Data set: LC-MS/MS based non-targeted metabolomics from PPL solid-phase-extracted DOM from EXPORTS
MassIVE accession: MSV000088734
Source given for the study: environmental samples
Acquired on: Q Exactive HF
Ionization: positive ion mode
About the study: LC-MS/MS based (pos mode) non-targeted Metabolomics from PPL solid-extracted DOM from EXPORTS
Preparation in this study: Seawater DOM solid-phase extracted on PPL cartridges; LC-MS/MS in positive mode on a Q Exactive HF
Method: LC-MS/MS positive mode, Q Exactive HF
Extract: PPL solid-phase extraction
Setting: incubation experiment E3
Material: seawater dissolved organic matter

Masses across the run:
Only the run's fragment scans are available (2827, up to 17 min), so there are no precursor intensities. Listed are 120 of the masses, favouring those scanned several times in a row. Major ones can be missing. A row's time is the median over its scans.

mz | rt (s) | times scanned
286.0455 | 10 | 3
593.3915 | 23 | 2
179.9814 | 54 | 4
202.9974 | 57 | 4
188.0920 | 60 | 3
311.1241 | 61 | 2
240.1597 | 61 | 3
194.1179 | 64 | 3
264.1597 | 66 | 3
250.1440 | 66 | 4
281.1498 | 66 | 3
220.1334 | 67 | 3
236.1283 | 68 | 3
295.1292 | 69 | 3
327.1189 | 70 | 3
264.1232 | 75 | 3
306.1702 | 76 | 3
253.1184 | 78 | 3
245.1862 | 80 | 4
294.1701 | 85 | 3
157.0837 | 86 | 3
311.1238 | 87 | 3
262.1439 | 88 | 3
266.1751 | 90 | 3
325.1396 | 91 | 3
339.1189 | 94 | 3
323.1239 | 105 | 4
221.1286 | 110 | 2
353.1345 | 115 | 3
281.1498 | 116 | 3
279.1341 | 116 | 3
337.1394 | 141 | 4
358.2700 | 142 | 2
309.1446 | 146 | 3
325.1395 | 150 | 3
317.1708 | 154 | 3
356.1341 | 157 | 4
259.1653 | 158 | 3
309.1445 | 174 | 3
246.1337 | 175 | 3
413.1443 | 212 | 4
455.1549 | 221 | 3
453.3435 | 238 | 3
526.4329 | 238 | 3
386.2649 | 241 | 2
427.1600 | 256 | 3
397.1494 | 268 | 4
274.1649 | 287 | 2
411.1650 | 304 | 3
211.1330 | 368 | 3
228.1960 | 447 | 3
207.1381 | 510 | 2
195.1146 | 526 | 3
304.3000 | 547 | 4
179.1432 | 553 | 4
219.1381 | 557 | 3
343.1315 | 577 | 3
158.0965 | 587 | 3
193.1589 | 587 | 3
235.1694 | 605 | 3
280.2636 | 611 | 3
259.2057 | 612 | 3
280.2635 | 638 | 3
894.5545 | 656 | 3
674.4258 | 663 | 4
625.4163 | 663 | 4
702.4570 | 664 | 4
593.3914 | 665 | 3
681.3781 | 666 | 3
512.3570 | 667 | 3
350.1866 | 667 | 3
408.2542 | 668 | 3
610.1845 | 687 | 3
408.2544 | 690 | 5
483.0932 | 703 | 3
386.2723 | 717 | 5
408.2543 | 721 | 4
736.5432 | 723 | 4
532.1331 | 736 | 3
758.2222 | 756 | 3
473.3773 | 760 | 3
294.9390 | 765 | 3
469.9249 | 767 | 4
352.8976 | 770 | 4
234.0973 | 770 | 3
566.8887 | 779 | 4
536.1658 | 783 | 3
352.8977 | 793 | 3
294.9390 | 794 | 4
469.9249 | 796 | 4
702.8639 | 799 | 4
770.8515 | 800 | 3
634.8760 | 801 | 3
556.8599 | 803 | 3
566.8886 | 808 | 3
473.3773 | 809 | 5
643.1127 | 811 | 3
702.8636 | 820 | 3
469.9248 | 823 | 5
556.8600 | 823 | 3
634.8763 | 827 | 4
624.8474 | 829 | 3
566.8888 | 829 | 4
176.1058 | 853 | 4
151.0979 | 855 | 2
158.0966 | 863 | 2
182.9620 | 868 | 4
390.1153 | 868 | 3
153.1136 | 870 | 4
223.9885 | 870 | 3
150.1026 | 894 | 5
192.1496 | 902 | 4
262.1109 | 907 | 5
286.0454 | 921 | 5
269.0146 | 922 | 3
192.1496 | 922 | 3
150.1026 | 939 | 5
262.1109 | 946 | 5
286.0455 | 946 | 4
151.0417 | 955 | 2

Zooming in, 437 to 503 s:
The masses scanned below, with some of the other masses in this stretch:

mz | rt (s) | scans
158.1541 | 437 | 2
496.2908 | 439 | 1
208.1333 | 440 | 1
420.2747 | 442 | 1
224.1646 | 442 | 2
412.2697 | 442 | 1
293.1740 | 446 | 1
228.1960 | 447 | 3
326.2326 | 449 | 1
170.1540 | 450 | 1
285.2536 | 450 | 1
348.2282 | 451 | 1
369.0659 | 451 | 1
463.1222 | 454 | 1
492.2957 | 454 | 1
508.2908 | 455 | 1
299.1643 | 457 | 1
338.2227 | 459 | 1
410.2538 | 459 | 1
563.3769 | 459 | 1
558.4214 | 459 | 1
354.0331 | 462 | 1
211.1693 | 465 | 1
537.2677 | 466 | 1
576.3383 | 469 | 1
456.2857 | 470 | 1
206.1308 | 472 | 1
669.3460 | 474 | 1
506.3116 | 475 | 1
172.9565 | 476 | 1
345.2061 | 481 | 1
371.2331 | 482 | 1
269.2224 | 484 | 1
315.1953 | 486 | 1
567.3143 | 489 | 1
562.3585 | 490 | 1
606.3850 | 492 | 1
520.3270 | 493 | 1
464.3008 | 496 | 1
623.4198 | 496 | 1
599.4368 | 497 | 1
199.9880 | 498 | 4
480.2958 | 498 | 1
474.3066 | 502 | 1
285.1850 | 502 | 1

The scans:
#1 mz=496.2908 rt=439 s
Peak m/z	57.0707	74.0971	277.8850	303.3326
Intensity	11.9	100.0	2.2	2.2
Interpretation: By mass alone: 74.0971 C4H12N+. Candidate ion formulas, none certain: C26H42NO8+, score 0.37.

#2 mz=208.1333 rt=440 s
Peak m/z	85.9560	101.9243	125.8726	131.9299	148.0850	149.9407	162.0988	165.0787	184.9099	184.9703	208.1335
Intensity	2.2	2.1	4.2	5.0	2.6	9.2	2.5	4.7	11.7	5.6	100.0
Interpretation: Reads as inorganic or metal-containing ion. Confidence 0.80.

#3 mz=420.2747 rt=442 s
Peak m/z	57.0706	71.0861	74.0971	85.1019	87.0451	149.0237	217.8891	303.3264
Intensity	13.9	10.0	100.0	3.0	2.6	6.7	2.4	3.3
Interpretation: By mass alone: 74.0971 C4H12N+, 71.0861 C5H11+. Candidate ion formulas, none certain: C24H38NO5+, score 0.80.

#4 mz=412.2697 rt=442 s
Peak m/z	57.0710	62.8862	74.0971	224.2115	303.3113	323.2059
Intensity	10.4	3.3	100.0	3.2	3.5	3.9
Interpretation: Composition C22H38NO6+; not identified further. This ion alone may not settle the call. Confidence 0.97.

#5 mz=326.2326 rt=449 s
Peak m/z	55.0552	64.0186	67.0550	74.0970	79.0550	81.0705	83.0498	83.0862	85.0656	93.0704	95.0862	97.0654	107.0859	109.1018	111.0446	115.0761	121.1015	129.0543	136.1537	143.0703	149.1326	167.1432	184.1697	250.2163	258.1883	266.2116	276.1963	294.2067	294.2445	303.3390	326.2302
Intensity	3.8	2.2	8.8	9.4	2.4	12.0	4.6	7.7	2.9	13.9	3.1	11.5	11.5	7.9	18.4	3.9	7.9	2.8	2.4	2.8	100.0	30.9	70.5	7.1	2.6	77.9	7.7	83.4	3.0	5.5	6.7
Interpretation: Fragment formulas: 294.2067 C17H28NO3+, 149.1326 C11H17+. Composition C18H32NO4+; not identified further. Confidence 1.00.

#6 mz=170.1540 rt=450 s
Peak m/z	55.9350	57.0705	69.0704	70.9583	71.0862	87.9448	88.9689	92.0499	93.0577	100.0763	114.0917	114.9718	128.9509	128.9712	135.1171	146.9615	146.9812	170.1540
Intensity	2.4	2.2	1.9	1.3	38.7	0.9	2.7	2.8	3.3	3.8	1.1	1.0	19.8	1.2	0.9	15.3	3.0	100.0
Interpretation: Assigned product ions: 100.0763 C5H10NO+, 71.0862 C5H11+, 57.0705 C4H9+. Composition C10H20NO+; not identified further. May be an in-source fragment. Confidence 1.00.

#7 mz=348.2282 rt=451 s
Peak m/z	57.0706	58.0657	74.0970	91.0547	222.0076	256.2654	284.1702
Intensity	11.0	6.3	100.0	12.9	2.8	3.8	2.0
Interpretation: Candidate ion formulas, none certain: C19H30N3O3+, score 0.87. Top candidate: [M+H]+ of C19H29N3O3. Assuming C19H30N3O3+: assigned ions: 91.0547 C7H7+, 74.0970 C4H12N+, 57.0706 C4H9+.

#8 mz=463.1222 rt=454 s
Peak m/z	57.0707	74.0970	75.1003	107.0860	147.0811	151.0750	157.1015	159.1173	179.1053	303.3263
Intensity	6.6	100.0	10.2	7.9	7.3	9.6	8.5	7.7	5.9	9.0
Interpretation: By mass alone: 159.1173 C12H15+, 157.1015 C12H13+, 107.0860 C8H11+, 74.0970 C4H12N+. Candidate ion formulas, none certain: C16H24N4O10P+, score 0.18.

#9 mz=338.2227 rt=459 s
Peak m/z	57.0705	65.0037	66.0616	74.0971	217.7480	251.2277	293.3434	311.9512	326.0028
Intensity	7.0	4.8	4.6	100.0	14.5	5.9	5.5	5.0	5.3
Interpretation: C21H28N3O+; most likely C21H27N3O as [M+H]+. No structure assigned. This scan alone may not settle the call. Confidence 0.80.

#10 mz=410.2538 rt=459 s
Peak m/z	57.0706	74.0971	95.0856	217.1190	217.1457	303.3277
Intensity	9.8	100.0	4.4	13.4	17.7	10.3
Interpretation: Assigned product ions: 95.0856 C7H11+, 74.0971 C4H12N+, 57.0706 C4H9+. Tentative composition C22H36NO6+. Confidence 0.68.
Chance of each structure for C22H35NO6 [M+H]+: 25% CCCCNC(=O)C1OC2OC3(CCCCC3)OC2C2OC3(CCCCC3)OC12; 75% none of these

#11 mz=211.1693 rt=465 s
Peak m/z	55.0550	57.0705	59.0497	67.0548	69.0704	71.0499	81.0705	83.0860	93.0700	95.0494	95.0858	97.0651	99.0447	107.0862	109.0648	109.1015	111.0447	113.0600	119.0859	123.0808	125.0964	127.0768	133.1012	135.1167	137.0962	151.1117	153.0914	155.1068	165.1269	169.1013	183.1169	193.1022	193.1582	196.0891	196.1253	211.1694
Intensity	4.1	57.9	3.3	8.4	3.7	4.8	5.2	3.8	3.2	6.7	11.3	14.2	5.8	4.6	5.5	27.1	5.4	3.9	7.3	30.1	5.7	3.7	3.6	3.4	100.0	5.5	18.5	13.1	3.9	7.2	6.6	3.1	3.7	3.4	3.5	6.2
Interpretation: Assigned ions: 153.0914 C9H13O2+, 137.0962 C9H13O+, 123.0808 C8H11O+, 109.1015 C8H13+, 97.0651 C6H9O+, 57.0705 C4H9+. C13H23O2+; most likely C13H22O2 as [M+H]+. No structure assigned. Confidence 0.94.

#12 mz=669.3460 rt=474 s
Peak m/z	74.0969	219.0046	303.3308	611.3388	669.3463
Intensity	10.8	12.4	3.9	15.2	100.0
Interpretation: Composition C32H54NaO13+; not identified further. This ion alone may not settle the call.

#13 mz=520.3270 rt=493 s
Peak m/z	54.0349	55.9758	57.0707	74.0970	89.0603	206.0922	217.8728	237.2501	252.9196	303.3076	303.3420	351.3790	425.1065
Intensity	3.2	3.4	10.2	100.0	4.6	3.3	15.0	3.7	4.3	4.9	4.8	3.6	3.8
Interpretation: By mass alone: 74.0970 C4H12N+. Candidate ion formulas, none certain: C29H46NO7+, score 0.12.

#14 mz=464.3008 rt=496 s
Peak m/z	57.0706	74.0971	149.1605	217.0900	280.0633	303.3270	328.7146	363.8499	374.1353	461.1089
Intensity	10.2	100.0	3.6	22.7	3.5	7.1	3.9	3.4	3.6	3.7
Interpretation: Tentative composition C26H42NO6+. This scan alone may not settle the call. Confidence 0.74.

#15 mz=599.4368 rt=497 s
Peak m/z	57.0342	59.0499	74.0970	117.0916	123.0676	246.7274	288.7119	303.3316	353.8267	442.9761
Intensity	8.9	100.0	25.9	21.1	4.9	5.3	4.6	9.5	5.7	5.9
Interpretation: Tentatively PPG (10), CC(O)COC(C)COC(C)COC(C)COC(C)COC(C)COC(C)COC(C)COC(C)COC(C)CO or a related isomer (C30H62O11, [M+H]+). This ion alone may not settle the call. Confidence 0.56.

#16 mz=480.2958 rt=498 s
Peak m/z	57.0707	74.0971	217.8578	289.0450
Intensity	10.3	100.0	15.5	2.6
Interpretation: Fragment formulas: 74.0971 C4H12N+, 57.0707 C4H9+. Tentative composition C26H42NO7+. Confidence 0.57.

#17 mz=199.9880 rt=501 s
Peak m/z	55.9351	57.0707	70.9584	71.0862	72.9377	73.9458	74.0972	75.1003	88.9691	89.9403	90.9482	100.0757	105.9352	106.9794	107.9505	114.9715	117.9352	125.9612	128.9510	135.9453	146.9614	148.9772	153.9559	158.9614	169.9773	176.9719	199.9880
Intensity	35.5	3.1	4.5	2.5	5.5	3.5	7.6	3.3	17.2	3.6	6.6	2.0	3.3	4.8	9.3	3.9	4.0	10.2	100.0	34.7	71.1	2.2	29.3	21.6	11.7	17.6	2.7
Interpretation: Reads as inorganic or metal-containing ion. Confidence 0.80.

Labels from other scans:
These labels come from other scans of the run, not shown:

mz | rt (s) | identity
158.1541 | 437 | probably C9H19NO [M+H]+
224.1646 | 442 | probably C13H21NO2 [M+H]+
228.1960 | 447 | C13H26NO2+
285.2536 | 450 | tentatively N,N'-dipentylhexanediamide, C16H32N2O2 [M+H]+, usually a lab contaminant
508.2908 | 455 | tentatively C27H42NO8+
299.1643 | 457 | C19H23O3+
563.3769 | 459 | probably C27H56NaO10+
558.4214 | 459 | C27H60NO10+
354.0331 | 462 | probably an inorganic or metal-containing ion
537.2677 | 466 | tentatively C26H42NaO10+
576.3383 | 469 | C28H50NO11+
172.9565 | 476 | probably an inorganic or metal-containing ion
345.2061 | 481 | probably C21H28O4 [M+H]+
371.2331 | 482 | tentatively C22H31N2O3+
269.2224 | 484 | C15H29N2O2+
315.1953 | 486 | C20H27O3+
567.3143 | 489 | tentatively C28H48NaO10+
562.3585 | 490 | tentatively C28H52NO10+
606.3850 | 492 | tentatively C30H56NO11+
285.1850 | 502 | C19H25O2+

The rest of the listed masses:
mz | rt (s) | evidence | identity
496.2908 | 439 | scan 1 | no label
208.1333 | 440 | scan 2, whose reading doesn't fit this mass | no label
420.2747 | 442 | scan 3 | no label
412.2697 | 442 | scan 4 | probably C22H38NO6+
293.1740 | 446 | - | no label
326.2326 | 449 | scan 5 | C18H32NO4+
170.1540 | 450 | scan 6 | C10H20NO+
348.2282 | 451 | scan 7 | no label
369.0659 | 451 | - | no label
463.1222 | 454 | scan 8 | no label
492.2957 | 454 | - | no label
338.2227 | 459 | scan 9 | probably C21H27N3O [M+H]+
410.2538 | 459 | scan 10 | tentatively C22H36NO6+
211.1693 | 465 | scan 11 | probably C13H22O2 [M+H]+
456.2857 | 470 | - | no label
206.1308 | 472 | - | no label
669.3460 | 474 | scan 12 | probably C32H54NaO13+
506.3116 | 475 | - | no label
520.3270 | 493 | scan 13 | no label
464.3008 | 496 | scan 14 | tentatively C26H42NO6+
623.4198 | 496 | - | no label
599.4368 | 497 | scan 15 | tentatively PPG (10) or an isomer, C30H62O11 [M+H]+, usually a lab contaminant
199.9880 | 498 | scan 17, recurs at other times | probably an inorganic or metal-containing ion (perhaps background, or a peak's tail)
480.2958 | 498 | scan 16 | tentatively C26H42NO7+
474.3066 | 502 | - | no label